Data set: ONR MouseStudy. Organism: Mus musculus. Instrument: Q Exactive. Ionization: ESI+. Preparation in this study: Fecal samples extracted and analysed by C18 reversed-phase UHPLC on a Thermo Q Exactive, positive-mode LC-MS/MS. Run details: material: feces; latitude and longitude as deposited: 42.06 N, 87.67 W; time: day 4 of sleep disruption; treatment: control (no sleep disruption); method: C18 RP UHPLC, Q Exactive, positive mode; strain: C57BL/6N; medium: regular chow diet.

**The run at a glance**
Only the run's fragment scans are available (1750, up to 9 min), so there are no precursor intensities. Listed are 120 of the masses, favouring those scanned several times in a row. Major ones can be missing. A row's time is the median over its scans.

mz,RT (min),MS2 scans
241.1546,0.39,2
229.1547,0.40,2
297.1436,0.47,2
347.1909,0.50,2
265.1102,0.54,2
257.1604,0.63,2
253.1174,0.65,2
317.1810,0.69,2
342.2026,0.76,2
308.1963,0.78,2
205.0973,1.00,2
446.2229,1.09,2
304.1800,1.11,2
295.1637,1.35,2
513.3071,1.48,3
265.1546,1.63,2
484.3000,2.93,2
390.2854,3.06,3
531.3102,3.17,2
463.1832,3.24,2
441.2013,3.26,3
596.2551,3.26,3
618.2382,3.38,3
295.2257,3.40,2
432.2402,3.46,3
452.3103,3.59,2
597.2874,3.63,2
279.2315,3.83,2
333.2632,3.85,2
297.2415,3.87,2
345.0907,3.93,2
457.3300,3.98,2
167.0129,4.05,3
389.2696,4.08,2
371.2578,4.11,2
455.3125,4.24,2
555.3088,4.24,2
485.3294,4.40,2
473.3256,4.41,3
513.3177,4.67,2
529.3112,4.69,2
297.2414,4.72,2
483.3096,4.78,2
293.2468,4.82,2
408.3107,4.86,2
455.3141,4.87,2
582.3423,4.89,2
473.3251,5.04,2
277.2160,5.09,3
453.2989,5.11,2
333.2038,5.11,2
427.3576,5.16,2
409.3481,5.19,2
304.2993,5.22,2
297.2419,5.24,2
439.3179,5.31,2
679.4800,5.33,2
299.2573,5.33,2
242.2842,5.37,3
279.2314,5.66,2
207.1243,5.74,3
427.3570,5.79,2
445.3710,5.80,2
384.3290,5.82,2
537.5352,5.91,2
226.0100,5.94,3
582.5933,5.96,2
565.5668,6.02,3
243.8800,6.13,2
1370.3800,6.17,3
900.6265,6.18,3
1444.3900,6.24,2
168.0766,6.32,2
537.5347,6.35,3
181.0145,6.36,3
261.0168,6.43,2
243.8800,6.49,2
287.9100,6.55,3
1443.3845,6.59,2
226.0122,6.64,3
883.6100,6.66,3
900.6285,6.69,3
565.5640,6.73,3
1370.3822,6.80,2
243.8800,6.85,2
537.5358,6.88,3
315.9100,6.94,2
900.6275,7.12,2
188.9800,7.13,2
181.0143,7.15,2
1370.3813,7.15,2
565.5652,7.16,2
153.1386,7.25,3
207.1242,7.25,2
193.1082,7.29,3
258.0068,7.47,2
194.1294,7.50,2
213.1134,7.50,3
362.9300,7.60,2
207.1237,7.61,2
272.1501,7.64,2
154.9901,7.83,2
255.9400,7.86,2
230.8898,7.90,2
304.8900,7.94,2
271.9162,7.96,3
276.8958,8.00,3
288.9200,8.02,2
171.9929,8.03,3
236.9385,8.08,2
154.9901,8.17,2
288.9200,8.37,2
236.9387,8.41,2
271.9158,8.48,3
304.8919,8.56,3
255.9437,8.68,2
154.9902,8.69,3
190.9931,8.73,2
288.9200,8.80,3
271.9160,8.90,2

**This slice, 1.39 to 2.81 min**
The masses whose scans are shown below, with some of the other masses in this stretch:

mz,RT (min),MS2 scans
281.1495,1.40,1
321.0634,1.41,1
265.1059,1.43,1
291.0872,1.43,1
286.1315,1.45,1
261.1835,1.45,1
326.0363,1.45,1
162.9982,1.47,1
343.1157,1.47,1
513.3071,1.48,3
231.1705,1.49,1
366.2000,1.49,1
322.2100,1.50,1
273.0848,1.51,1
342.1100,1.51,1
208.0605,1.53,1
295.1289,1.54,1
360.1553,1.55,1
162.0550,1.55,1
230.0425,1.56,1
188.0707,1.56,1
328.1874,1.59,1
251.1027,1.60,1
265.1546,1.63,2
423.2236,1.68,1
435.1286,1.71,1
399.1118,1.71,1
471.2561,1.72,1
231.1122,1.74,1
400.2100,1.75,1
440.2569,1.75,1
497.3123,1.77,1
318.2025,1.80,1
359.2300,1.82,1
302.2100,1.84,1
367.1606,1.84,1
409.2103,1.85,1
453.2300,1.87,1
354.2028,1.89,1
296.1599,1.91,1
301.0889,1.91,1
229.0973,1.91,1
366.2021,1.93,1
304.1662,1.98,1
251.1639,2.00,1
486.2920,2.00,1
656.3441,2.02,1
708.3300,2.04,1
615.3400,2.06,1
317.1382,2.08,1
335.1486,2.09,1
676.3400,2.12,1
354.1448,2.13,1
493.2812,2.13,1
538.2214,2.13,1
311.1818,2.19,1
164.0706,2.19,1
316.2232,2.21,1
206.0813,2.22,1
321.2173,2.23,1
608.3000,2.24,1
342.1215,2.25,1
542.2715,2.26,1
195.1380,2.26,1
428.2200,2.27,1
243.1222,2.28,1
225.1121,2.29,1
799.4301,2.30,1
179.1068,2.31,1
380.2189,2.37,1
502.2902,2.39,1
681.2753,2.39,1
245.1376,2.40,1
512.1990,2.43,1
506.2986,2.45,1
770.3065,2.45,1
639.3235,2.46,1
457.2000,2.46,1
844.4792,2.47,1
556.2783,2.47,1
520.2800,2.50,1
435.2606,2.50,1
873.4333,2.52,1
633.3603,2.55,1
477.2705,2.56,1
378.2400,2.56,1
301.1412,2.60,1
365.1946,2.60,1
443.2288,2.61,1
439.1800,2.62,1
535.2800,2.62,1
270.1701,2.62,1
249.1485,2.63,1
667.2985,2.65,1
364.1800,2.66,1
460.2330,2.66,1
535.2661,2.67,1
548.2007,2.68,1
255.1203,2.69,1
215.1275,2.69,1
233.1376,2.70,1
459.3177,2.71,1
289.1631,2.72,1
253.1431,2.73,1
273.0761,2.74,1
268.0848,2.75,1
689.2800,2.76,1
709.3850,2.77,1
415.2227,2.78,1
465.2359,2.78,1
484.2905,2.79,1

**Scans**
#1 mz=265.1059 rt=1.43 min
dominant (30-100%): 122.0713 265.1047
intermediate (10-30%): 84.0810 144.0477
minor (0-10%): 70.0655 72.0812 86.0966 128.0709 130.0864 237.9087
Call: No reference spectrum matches. Formula: undetermined. Small ions: 86.0966 C5H12N+, 84.0810 C5H10N+, 72.0812 C4H10N+, 70.0655 C4H8N+.

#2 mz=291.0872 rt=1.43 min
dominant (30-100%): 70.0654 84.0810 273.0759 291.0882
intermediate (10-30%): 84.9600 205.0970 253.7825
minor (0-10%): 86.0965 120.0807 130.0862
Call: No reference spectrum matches. Tentative formulas, best first: C13H17ClN2NaO2+, score 0.15. Neutral losses: H2O to 273.0759. Small ions: 86.0965 C5H12N+, 84.0810 C5H10N+, 70.0654 C4H8N+. Often a marker: 84.0810 (lysine or pipecolate immonium), 70.0654 (proline immonium); isomers are possible.

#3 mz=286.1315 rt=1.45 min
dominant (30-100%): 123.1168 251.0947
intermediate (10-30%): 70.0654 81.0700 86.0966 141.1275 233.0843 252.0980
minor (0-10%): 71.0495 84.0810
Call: Tentative composition C10H24NO6S+. (p = 0.70).
Peaks:
- 71.0495 = C4H7O+
- 81.0700 = C6H9+
- 123.1168 = C9H15+
- 141.1275 = C9H17O+
- 233.0843 = C10H17O4S+
- 251.0947 = C10H19O5S+

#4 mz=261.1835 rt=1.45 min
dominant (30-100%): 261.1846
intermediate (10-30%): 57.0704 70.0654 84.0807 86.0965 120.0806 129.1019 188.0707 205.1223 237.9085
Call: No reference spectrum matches. Formula: undetermined. Neutral losses: C4H8 to 205.1223. Small ions: 86.0965 C5H12N+, 84.0807 C5H10N+, 70.0654 C4H8N+, 57.0704 C4H9+. Often a marker: 86.0965 (leucine or isoleucine immonium), 84.0807 (lysine or pipecolate immonium), 70.0654 (proline immonium); isomers are possible.

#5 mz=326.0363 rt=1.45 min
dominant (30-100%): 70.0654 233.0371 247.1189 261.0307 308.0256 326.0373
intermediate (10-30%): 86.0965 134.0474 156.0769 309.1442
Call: Composition C11H12N5O3S2+; not identified further. (p = 0.96).
Peaks:
- 70.0654 = C4H8N+
- 134.0474 = C7H6N2O+•
- 261.0307 = C10H7N5O2S+•
- 308.0256 = C11H10N5O2S2+
- 326.0373 = C11H12N5O3S2+ (precursor)

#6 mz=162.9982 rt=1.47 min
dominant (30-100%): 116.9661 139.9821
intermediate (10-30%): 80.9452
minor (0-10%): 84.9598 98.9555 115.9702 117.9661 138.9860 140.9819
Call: Reads as inorganic or metal-containing ion. (p = 0.80)

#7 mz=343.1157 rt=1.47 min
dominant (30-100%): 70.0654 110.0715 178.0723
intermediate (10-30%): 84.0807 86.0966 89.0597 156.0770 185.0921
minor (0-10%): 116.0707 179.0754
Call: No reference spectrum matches. Formula: undetermined. Small ions: 116.0707 C5H10NO2+, 89.0597 C4H9O2+, 86.0966 C5H12N+, 84.0807 C5H10N+, 70.0654 C4H8N+. Often a marker: 86.0966 (leucine or isoleucine immonium), 84.0807 (lysine or pipecolate immonium), 70.0654 (proline immonium); isomers are possible.

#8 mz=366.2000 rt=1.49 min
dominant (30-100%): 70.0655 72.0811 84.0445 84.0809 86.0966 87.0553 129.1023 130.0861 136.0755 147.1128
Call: Tentative composition C18H28N3O5+. (p = 0.56).
Peaks:
- 70.0655 = C4H8N+
- 72.0811 = C4H10N+
- 84.0445 = C4H6NO+
- 84.0809 = C5H10N+
- 86.0966 = C5H12N+
- 87.0553 = C3H7N2O+
- 129.1023 = C6H13N2O+
- 130.0861 = C6H12NO2+
- 136.0755 = C8H10NO+
- 147.1128 = C6H15N2O2+

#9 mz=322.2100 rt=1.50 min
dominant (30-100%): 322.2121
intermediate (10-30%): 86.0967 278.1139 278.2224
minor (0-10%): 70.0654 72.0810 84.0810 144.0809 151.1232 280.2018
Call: C17H28N3O3+; most likely C17H27N3O3 as [M+H]+. No structure assigned. (p = 0.72).
Peaks:
- 70.0654 = C4H8N+
- 72.0810 = C4H10N+
- 84.0810 = C5H10N+
- 86.0967 = C5H12N+
- 144.0809 = C10H10N+
- 151.1232 = C9H15N2+
- 278.2224 = C16H28N3O+
- 280.2018 = C15H26N3O2+
- 322.2121 = C17H28N3O3+ (precursor)

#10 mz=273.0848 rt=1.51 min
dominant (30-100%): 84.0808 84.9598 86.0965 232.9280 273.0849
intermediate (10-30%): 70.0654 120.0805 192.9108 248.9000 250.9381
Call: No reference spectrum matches. Formula: undetermined. Small ions: 120.0805 C8H10N+, 86.0965 C5H12N+, 84.0808 C5H10N+, 70.0654 C4H8N+. Often a marker: 120.0805 (phenylalanine immonium), 86.0965 (leucine or isoleucine immonium), 84.0808 (lysine or pipecolate immonium); isomers are possible.

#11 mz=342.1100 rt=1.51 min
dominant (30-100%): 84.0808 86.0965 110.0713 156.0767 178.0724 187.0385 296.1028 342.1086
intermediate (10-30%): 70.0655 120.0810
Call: C17H16N3O5+; most likely C17H15N3O5 as [M+H]+. No structure assigned. (p = 0.72).
Peaks:
- 70.0655 = C4H8N+
- 84.0808 = C5H10N+
- 110.0713 = C5H8N3+
- 120.0810 = C8H10N+
- 156.0767 = C6H10N3O2+
- 187.0385 = C11H7O3+
- 296.1028 = C16H14N3O3+
- 342.1086 = C17H16N3O5+ (precursor)

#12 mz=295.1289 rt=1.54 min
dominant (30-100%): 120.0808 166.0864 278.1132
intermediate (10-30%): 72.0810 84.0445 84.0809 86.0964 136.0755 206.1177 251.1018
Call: [M+H]+ of C14H18N2O5; a weak lead is Glutamylphenylalanine, NC(CCC(=O)NC(Cc1ccccc1)C(=O)O)C(=O)O or something close to it. (p = 0.57).
Structure candidates for C14H18N2O5 [M+H]+, most likely first:
- Glutamylphenylalanine, NC(CCC(=O)NC(Cc1ccccc1)C(=O)O)C(=O)O (18%)
- something else (82%)
Peaks:
- 72.0810 = C4H10N+
- 84.0445 = C4H6NO+
- 84.0809 = C5H10N+
- 86.0964 = C5H12N+
- 120.0808 = C8H10N+
- 136.0755 = C8H10NO+
- 166.0864 = C9H12NO2+
- 206.1177 = C12H16NO2+
- 251.1018 = C12H15N2O4+

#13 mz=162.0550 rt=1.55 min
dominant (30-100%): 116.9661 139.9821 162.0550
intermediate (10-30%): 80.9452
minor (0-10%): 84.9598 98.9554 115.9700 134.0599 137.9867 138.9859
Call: Tentative composition C9H8NO2+. Possibly formed in the source. Some main peaks are unassigned, so the spectrum may be mixed.

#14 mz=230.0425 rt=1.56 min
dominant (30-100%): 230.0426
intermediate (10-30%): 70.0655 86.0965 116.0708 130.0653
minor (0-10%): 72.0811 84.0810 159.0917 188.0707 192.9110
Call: Composition C10H9NNaO4+; not identified further. This ion alone may not settle the call.

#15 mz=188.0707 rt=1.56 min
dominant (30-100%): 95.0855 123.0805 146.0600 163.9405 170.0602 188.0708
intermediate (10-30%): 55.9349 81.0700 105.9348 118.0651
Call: Composition C11H10NO2+; not identified further. Some main peaks are unassigned, so the spectrum may be mixed.

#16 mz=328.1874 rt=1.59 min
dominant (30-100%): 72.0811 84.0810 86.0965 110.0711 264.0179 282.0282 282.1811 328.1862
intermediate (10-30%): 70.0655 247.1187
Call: C15H26N3O5+; most likely C15H25N3O5 as [M+H]+. No structure assigned. A better scan would help confirm this. (p = 0.80).
Peaks:
- 70.0655 = C4H8N+
- 72.0811 = C4H10N+
- 84.0810 = C5H10N+
- 86.0965 = C5H12N+
- 110.0711 = C5H8N3+
- 282.1811 = C14H24N3O3+
- 328.1862 = C15H26N3O5+ (precursor)

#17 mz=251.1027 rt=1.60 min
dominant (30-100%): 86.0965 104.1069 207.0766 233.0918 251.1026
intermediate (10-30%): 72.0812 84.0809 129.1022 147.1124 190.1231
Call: C12H15N2O4+; most likely C12H14N2O4 as [M+H]+. No structure assigned.

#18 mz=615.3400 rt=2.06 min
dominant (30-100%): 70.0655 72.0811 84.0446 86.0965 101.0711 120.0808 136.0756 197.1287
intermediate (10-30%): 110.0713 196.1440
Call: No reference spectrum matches. Formula: undetermined. Small ions: 120.0808 C8H10N+, 101.0711 C4H9N2O+, 86.0965 C5H12N+, 84.0446 C4H6NO+, 72.0811 C4H10N+, 70.0655 C4H8N+. Often a marker: 120.0808 (phenylalanine immonium), 86.0965 (leucine or isoleucine immonium), 84.0446 (glutamate or glutamine fragment); isomers are possible.

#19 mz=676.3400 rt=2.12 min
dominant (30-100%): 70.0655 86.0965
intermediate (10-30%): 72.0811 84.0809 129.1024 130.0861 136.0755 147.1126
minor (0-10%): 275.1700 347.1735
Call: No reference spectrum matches. Tentative formulas, best first: C29H50N5O13+, score 0.08. Small ions: 147.1126 C6H15N2O2+, 86.0965 C5H12N+, 84.0809 C5H10N+, 72.0811 C4H10N+, 70.0655 C4H8N+. Often a marker: 86.0965 (leucine or isoleucine immonium), 84.0809 (lysine or pipecolate immonium), 70.0655 (proline immonium); isomers are possible.

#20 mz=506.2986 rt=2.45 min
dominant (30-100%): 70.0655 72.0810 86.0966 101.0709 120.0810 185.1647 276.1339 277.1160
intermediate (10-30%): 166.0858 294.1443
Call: C25H40N5O6+; most likely C25H39N5O6 as [M+H]+. No structure assigned. (p = 0.98). Class: Polypeptides.
Structure candidates for C25H39N5O6 [M+H]+, most likely first:
- CCC(C)C(N)C(=O)NC(C(=O)NC(CCC(N)=O)C(=O)NC(Cc1ccccc1)C(=O)O)C(C)C (in silico) (20%)
- something else (80%)
Peaks:
- 70.0655 = C4H8N+
- 72.0810 = C4H10N+
- 86.0966 = C5H12N+
- 101.0709 = C4H9N2O+
- 120.0810 = C8H10N+
- 166.0858 = C9H12NO2+
- 185.1647 = C10H21N2O+
- 276.1339 = C14H18N3O3+
- 277.1160 = C9H17N4O6+
- 294.1443 = C14H20N3O4+

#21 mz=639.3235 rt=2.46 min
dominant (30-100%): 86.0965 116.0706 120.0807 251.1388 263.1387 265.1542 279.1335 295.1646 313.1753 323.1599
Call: C30H47N4O11+; most likely C30H46N4O11 as [M+H]+. No structure assigned. (p = 0.96). Class: Carboxylic acids and derivatives.
Structure candidates for C30H46N4O11 [M+H]+, most likely first:
- CC(C)CC(NC(=O)C(NCC(=O)C(O)C(O)C(O)CO)C(C)O)C(=O)NC(Cc1ccccc1)C(=O)N1CCCC1C(=O)O (in silico) (18%)
- something else (82%)
Peaks:
- 86.0965 = C5H12N+
- 116.0706 = C5H10NO2+
- 120.0807 = C8H10N+
- 251.1388 = C13H19N2O3+
- 263.1387 = C14H19N2O3+
- 265.1542 = C14H21N2O3+
- 279.1335 = C14H19N2O4+
- 295.1646 = C15H23N2O4+
- 313.1753 = C15H25N2O5+
- 323.1599 = C16H23N2O5+

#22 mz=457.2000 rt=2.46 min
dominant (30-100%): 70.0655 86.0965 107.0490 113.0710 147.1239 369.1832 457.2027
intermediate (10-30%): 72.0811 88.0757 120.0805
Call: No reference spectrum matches. Formula: undetermined. Small ions: 147.1239 C5H15N4O+, 120.0805 C8H10N+, 113.0710 C5H9N2O+, 88.0757 C4H10NO+, 86.0965 C5H12N+, 72.0811 C4H10N+, 70.0655 C4H8N+. Often a marker: 120.0805 (phenylalanine immonium), 86.0965 (leucine or isoleucine immonium), 70.0655 (proline immonium); isomers are possible.

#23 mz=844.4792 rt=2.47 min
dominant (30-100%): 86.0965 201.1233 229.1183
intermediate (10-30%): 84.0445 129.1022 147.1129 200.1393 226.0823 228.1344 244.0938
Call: C37H66N9O13+; most likely C37H65N9O13 as [M+H]+. No structure assigned. (p = 0.94).
Peaks:
- 84.0445 = C4H6NO+
- 86.0965 = C5H12N+
- 129.1022 = C6H13N2O+
- 147.1129 = C6H15N2O2+
- 200.1393 = C9H18N3O2+
- 201.1233 = C9H17N2O3+
- 228.1344 = C10H18N3O3+

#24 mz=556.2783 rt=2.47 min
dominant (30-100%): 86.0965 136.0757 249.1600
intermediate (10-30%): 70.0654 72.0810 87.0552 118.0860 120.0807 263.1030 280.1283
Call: Composition C28H38N5O7+; not identified further. (p = 0.98). Class: Polypeptides.
Peaks:
- 70.0654 = C4H8N+
- 72.0810 = C4H10N+
- 86.0965 = C5H12N+
- 87.0552 = C3H7N2O+
- 118.0860 = C5H12NO2+
- 120.0807 = C8H10N+
- 136.0757 = C8H10NO+
- 249.1600 = C14H21N2O2+
- 263.1030 = C13H15N2O4+
- 280.1283 = C13H18N3O4+

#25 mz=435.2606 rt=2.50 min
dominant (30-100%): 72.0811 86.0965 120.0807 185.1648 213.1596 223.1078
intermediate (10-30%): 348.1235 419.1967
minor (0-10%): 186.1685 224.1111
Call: C22H35N4O5+; most likely C22H34N4O5 as [M+H]+. No structure assigned. (p = 1.00). Class: Polypeptides.
Structure candidates for C22H34N4O5 [M+H]+, most likely first:
- CC(C)CC(NC(=O)C(N)C(C)C)C(=O)NC(Cc1ccccc1)C(=O)NCC(=O)O (in silico) (12%)
- CCC(C)C(NC(=O)C(N)C(C)C)C(=O)NC(Cc1ccccc1)C(=O)NCC(=O)O (in silico) (3%)
- something else (85%)
Peaks:
- 72.0811 = C4H10N+
- 86.0965 = C5H12N+
- 120.0807 = C8H10N+
- 185.1648 = C10H21N2O+
- 213.1596 = C11H21N2O2+
- 223.1078 = C11H15N2O3+

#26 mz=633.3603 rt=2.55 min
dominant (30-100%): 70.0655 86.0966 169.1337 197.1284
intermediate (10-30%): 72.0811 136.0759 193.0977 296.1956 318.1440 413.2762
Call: C31H49N6O8+; most likely C31H48N6O8 as [M+H]+. No structure assigned. (p = 0.93). Class: Polypeptides.
Structure candidates for C31H48N6O8 [M+H]+, most likely first:
- CC(C)C(NC(=O)C(NC(=O)C(NC(=O)C1CCCN1C(=O)C(Cc1ccc(O)cc1)NC(=O)CN)C(C)C)C(C)C)C(=O)O (in silico) (22%)
- something else (78%)
Peaks:
- 70.0655 = C4H8N+
- 72.0811 = C4H10N+
- 86.0966 = C5H12N+
- 136.0759 = C8H10NO+
- 169.1337 = C9H17N2O+
- 193.0977 = C10H13N2O2+
- 197.1284 = C10H17N2O2+
- 318.1440 = C16H20N3O4+
- 413.2762 = C20H37N4O5+

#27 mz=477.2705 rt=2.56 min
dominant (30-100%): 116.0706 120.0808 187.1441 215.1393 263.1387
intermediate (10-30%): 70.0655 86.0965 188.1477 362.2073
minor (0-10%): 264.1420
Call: C24H37N4O6+; most likely C24H36N4O6 as [M+H]+. No structure assigned. (p = 0.99). Class: Polypeptides.
Structure candidates for C24H36N4O6 [M+H]+, most likely first:
- CCC(C)C(NC(=O)C(N)C(C)O)C(=O)NC(Cc1ccccc1)C(=O)N1CCCC1C(=O)O (in silico) (19%)
- CC(C)CC(NC(=O)C(N)C(C)O)C(=O)NC(Cc1ccccc1)C(=O)N1CCCC1C(=O)O (in silico) (3%)
- something else (78%)
Peaks:
- 70.0655 = C4H8N+
- 86.0965 = C5H12N+
- 116.0706 = C5H10NO2+
- 120.0808 = C8H10N+
- 187.1441 = C9H19N2O2+
- 215.1393 = C10H19N2O3+
- 263.1387 = C14H19N2O3+
- 362.2073 = C19H28N3O4+

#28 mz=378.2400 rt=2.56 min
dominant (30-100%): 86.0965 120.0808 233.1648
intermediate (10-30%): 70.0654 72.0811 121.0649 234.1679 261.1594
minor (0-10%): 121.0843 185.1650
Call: C20H32N3O4+; most likely C20H31N3O4 as [M+H]+. No structure assigned. (p = 0.97).
Structure candidates for C20H31N3O4 [M+H]+, most likely first:
- Ile-Phe-Val, CCC(C)C(N)C(=O)NC(Cc1ccccc1)C(=O)NC(C(=O)O)C(C)C (23%)
- Leu-Phe-Val, CC(C)CC(N)C(=O)NC(Cc1ccccc1)C(=O)NC(C(=O)O)C(C)C (5%)
- Leu-Val-Phe, CC(C)CC(N)C(=O)NC(C(=O)NC(Cc1ccccc1)C(=O)O)C(C)C (4%)
- something else (68%)
Peaks:
- 70.0654 = C4H8N+
- 72.0811 = C4H10N+
- 86.0965 = C5H12N+
- 120.0808 = C8H10N+
- 121.0649 = C8H9O+
- 185.1650 = C10H21N2O+
- 233.1648 = C14H21N2O+
- 261.1594 = C15H21N2O2+

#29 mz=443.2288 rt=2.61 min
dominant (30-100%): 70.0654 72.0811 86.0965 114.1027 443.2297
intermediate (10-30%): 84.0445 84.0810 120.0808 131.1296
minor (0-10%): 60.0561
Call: C23H31N4O5+; most likely C23H30N4O5 as [M+H]+. No structure assigned. A better scan would help confirm this. (p = 0.91).
Peaks:
- 70.0654 = C4H8N+
- 72.0811 = C4H10N+
- 84.0445 = C4H6NO+
- 84.0810 = C5H10N+
- 86.0965 = C5H12N+
- 114.1027 = C5H12N3+
- 120.0808 = C8H10N+
- 131.1296 = C5H15N4+
- 443.2297 = C23H31N4O5+ (precursor)

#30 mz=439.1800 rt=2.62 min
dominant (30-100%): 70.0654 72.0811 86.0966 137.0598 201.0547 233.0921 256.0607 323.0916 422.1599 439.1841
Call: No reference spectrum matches. Formula: undetermined. Small ions: 86.0966 C5H12N+, 72.0811 C4H10N+, 70.0654 C4H8N+. Often a marker: 86.0966 (leucine or isoleucine immonium), 70.0654 (proline immonium); isomers are possible.

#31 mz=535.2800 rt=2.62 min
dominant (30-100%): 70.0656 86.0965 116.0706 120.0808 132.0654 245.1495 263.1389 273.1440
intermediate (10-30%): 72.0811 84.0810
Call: C26H39N4O8+; most likely C26H38N4O8 as [M+H]+. No structure assigned. (p = 0.93).
Peaks:
- 70.0656 = C4H8N+
- 72.0811 = C4H10N+
- 84.0810 = C5H10N+
- 86.0965 = C5H12N+
- 116.0706 = C5H10NO2+
- 120.0808 = C8H10N+
- 132.0654 = C5H10NO3+
- 245.1495 = C11H21N2O4+
- 263.1389 = C14H19N2O3+
- 273.1440 = C12H21N2O5+

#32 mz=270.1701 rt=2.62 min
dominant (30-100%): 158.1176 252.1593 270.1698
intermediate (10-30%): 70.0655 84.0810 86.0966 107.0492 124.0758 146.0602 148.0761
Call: C14H24NO4+; most likely C14H23NO4 as [M+H]+. No structure assigned. (p = 0.77).
Peaks:
- 70.0655 = C4H8N+
- 84.0810 = C5H10N+
- 86.0966 = C5H12N+
- 107.0492 = C7H7O+
- 124.0758 = C7H10NO+
- 146.0602 = C9H8NO+
- 148.0761 = C9H10NO+
- 158.1176 = C8H16NO2+
- 252.1593 = C14H22NO3+
- 270.1698 = C14H24NO4+ (precursor)

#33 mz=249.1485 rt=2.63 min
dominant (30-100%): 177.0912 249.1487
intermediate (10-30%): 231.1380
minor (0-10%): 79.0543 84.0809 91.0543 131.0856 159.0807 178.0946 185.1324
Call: Precursor ion composition C15H21O3+; no structure assigned.
Peaks:
- 79.0543 = C6H7+
- 91.0543 = C7H7+
- 131.0856 = C10H11+
- 159.0807 = C11H11O+
- 177.0912 = C11H13O2+
- 185.1324 = C14H17+
- 231.1380 = C15H19O2+
- 249.1487 = C15H21O3+ (precursor)

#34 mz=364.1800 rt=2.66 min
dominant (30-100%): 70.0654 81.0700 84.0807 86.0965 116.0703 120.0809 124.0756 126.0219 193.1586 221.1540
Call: Composition C16H30NO6S+; not identified further. This ion alone may not settle the call. (p = 0.94).
Peaks:
- 70.0654 = C4H8N+
- 81.0700 = C6H9+
- 84.0807 = C5H10N+
- 86.0965 = C5H12N+
- 116.0703 = C5H10NO2+
- 120.0809 = C8H10N+
- 124.0756 = C7H10NO+
- 126.0219 = C2H8NO3S+
- 193.1586 = C13H21O+
- 221.1540 = C14H21O2+

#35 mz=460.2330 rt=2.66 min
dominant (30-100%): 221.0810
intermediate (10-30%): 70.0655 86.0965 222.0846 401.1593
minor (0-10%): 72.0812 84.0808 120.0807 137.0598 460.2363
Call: Tentative composition C25H34NO7+. (p = 0.66).
Structure candidates for C25H34NO7 [M]+, most likely first:
- COc1cc(CC(CO)Oc2ccc(C=CC(=O)OCC[N+](C)(C)C)cc2OC)ccc1O (in silico) (11%)
- something else (89%)
Peaks:
- 70.0655 = C4H8N+
- 72.0812 = C4H10N+
- 84.0808 = C5H10N+
- 86.0965 = C5H12N+
- 120.0807 = C8H10N+
- 137.0598 = C8H9O2+
- 221.0810 = C12H13O4+
- 401.1593 = C22H25O7+
- 460.2363 = C25H34NO7+ (precursor)

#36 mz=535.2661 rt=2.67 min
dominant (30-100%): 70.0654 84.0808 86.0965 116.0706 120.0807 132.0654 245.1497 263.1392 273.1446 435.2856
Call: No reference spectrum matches. Formula: undetermined. Small ions: 132.0654 C5H10NO3+, 120.0807 C8H10N+, 116.0706 C5H10NO2+, 86.0965 C5H12N+, 84.0808 C5H10N+, 70.0654 C4H8N+. Often a marker: 120.0807 (phenylalanine immonium), 86.0965 (leucine or isoleucine immonium), 84.0808 (lysine or pipecolate immonium); isomers are possible.

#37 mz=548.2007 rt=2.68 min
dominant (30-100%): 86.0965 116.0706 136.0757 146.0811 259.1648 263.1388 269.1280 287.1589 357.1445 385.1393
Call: C29H30N3O8+; most likely C29H29N3O8 as [M+H]+. No structure assigned. (p = 0.99). Class: Carboxylic acids and derivatives.
Structure candidates for C29H29N3O8 [M+H]+, most likely first:
- CC(=O)NC1Cc2cccc(c2)Oc2cc(ccc2O)CC(C(=O)O)NC(=O)C(Cc2ccc(O)cc2)NC1=O (36%)
- CC(=O)NC1Cc2ccc(cc2)Oc2cc(ccc2O)CC(C(=O)O)N=C(O)C(Cc2ccc(O)cc2)N=C1O (20%)
- something else (44%)
Peaks:
- 86.0965 = C5H12N+
- 116.0706 = C5H10NO2+
- 136.0757 = C8H10NO+
- 146.0811 = C6H12NO3+
- 263.1388 = C14H19N2O3+
- 269.1280 = C16H17N2O2+
- 357.1445 = C19H21N2O5+
- 385.1393 = C20H21N2O6+

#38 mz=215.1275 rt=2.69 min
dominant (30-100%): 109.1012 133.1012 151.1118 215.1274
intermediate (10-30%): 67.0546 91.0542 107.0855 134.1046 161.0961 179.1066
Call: Composition C11H19O4+; not identified further. (p = 1.00).
Peaks:
- 67.0546 = C5H7+
- 91.0542 = C7H7+
- 107.0855 = C8H11+
- 109.1012 = C8H13+
- 133.1012 = C10H13+
- 151.1118 = C10H15O+
- 161.0961 = C11H13O+
- 179.1066 = C11H15O2+
- 215.1274 = C11H19O4+ (precursor)

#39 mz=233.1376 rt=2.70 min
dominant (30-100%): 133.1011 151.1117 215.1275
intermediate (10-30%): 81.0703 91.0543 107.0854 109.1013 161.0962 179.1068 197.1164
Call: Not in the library, but it fragments like Hydroxysebacic acid (O=C(O)CCCCCCC(O)CC(=O)O) offset by +14.0157 = +CH2. Formula C11H20O5, [M+H]+. The link is tentative.
Peaks:
- 81.0703 = C6H9+
- 91.0543 = C7H7+
- 107.0854 = C8H11+
- 109.1013 = C8H13+
- 133.1011 = C10H13+
- 151.1117 = C10H15O+
- 161.0962 = C11H13O+
- 179.1068 = C11H15O2+
- 197.1164 = C11H17O3+
- 215.1275 = C11H19O4+

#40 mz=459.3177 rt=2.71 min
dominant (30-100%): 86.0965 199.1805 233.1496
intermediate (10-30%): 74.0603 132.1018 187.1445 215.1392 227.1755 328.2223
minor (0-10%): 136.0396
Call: C22H43N4O6+; most likely C22H42N4O6 as [M+H]+. No structure assigned. (p = 0.99). Class: Polypeptides.
Peaks:
- 74.0603 = C3H8NO+
- 86.0965 = C5H12N+
- 132.1018 = C6H14NO2+
- 136.0396 = C7H6NO2+
- 187.1445 = C9H19N2O2+
- 199.1805 = C11H23N2O+
- 215.1392 = C10H19N2O3+
- 227.1755 = C12H23N2O2+
- 233.1496 = C10H21N2O4+
- 328.2223 = C16H30N3O4+

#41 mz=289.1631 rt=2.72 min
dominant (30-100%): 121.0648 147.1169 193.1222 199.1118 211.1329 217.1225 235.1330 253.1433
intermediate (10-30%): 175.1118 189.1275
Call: C14H25O6+; most likely C14H24O6 as [M+H]+. No structure assigned. (p = 0.99).
Structure candidates for C14H24O6 [M+H]+, most likely first:
- 3,10-dihydroxy-4,9-dimethyldodec-6-enedioic acid, CC(CC=CCC(C)C(O)CC(=O)O)C(O)CC(=O)O (30%)
- something else (70%)
Peaks:
- 121.0648 = C8H9O+
- 147.1169 = C11H15+
- 175.1118 = C12H15O+
- 189.1275 = C13H17O+
- 193.1222 = C12H17O2+
- 199.1118 = C14H15O+
- 211.1329 = C12H19O3+
- 217.1225 = C14H17O2+
- 235.1330 = C14H19O3+
- 253.1433 = C14H21O4+

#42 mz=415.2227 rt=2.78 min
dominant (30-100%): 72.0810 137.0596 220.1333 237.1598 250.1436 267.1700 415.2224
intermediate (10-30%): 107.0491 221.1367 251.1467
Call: C23H31N2O5+; most likely C23H30N2O5 as [M+H]+. No structure assigned. (p = 1.00). Class: Phenols.
Structure candidates for C23H30N2O5 [M+H]+, most likely first:
- COc1cc(CCC(=O)NCCCCNC(=O)CCc2ccc(O)cc2)ccc1O (in silico) (21%)
- something else (79%)
Peaks:
- 72.0810 = C4H10N+
- 107.0491 = C7H7O+
- 137.0596 = C8H9O2+
- 220.1333 = C13H18NO2+
- 237.1598 = C13H21N2O2+
- 250.1436 = C14H20NO3+
- 267.1700 = C14H23N2O3+
- 415.2224 = C23H31N2O5+ (precursor)

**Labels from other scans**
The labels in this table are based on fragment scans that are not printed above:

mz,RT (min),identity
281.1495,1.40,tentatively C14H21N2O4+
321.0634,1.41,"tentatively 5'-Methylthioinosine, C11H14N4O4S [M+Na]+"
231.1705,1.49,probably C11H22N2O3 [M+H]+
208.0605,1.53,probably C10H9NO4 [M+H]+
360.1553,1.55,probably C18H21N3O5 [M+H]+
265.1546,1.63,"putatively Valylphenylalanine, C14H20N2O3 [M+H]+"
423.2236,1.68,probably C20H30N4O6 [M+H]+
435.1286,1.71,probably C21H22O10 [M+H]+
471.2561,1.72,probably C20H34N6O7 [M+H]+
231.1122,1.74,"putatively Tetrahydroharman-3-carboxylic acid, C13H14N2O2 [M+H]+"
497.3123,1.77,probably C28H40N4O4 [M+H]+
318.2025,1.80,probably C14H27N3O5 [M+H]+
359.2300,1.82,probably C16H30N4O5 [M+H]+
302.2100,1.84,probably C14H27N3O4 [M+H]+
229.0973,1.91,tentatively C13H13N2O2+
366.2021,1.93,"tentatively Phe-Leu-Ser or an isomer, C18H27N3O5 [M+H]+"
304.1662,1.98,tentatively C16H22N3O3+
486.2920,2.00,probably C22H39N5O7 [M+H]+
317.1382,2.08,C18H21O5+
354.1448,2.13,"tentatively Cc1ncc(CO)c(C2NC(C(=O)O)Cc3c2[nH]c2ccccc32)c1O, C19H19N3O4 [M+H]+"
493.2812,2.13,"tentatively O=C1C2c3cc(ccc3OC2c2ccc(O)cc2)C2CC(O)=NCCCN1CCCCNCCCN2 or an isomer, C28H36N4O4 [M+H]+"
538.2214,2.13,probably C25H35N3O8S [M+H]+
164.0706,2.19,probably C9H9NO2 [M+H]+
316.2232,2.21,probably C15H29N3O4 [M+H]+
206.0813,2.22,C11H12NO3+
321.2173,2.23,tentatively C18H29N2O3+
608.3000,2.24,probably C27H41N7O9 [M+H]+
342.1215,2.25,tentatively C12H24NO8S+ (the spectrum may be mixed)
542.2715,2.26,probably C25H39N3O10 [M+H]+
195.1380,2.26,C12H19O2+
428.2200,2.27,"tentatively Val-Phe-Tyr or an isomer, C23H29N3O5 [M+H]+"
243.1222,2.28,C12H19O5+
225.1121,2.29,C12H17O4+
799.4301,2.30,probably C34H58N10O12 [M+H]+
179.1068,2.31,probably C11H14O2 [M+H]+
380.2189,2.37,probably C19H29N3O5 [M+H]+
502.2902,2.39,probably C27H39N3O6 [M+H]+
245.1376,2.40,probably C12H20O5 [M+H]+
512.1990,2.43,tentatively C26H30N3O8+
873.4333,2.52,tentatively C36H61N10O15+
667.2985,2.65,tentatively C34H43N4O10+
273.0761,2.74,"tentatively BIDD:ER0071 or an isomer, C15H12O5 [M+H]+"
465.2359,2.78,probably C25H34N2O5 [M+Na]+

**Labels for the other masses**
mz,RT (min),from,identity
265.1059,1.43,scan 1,not assigned
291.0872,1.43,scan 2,not assigned
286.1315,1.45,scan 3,tentatively C10H24NO6S+
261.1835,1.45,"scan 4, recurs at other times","not assigned (perhaps background, or a peak's tail)"
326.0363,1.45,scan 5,C11H12N5O3S2+
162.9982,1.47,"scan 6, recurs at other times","probably an inorganic or metal-containing ion (perhaps background, or a peak's tail)"
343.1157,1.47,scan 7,not assigned
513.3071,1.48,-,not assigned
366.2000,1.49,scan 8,tentatively C18H28N3O5+
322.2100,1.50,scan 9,probably C17H27N3O3 [M+H]+
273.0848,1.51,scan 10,not assigned
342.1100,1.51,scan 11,probably C17H15N3O5 [M+H]+
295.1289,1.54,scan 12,"tentatively Glutamylphenylalanine or an isomer, C14H18N2O5 [M+H]+"
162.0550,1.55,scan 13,tentatively C9H8NO2+ (the spectrum may be mixed)
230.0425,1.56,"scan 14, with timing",probably [M+Na]+ of the molecule that gives 208.0605 (C10H9NO4)
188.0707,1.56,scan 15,probably C11H10NO2+ (the spectrum may be mixed)
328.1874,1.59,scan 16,probably C15H25N3O5 [M+H]+
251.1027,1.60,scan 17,probably C12H14N2O4 [M+H]+
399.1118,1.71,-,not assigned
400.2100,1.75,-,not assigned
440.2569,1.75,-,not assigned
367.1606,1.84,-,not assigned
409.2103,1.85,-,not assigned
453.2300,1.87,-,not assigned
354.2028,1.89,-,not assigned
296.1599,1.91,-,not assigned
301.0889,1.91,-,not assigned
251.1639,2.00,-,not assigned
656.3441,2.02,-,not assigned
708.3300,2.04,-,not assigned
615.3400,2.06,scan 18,not assigned
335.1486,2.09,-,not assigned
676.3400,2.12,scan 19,not assigned
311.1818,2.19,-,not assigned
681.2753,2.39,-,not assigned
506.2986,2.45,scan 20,probably C25H39N5O6 [M+H]+
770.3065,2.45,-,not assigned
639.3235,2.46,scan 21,probably C30H46N4O11 [M+H]+
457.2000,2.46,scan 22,not assigned
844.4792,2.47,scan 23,probably C37H65N9O13 [M+H]+
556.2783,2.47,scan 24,C28H38N5O7+
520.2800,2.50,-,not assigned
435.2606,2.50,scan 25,probably C22H34N4O5 [M+H]+
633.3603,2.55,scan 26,probably C31H48N6O8 [M+H]+
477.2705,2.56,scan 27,probably C24H36N4O6 [M+H]+
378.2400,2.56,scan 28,probably C20H31N3O4 [M+H]+
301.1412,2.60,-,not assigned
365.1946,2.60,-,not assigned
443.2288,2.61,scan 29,probably C23H30N4O5 [M+H]+
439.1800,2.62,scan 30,not assigned
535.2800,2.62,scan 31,probably C26H38N4O8 [M+H]+
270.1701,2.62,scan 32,probably C14H23NO4 [M+H]+
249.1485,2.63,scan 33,C15H21O3+
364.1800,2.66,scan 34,probably C16H30NO6S+
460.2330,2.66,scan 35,tentatively C25H34NO7+
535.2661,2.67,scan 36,not assigned
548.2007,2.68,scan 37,probably C29H29N3O8 [M+H]+
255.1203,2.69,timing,probably [M+Na]+ of the molecule that gives 233.1376 (C11H20O5)
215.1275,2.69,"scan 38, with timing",probably [M+H-H2O]+ of the molecule that gives 233.1376 (C11H20O5)
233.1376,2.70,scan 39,probably C11H20O5 [M+H]+
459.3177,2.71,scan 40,probably C22H42N4O6 [M+H]+
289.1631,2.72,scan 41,probably C14H24O6 [M+H]+
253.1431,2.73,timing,probably [M+H-2H2O]+ of the molecule that gives 289.1631 (C14H24O6)
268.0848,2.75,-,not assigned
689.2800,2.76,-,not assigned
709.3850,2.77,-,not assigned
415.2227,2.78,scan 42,probably C23H30N2O5 [M+H]+
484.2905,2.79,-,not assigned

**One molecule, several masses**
- At 1.53 min, 2 masses probably come from one molecule, C10H9NO4: 208.0605 [M+H]+ and 230.0425 [M+Na]+.
- At 2.70 min, 3 masses probably come from one molecule, C11H20O5: 233.1376 [M+H]+, 255.1203 [M+Na]+ and 215.1275 [M+H-H2O]+.
- At 2.72 min, 2 masses probably come from one molecule, C14H24O6: 289.1631 [M+H]+ and 253.1431 [M+H-2H2O]+.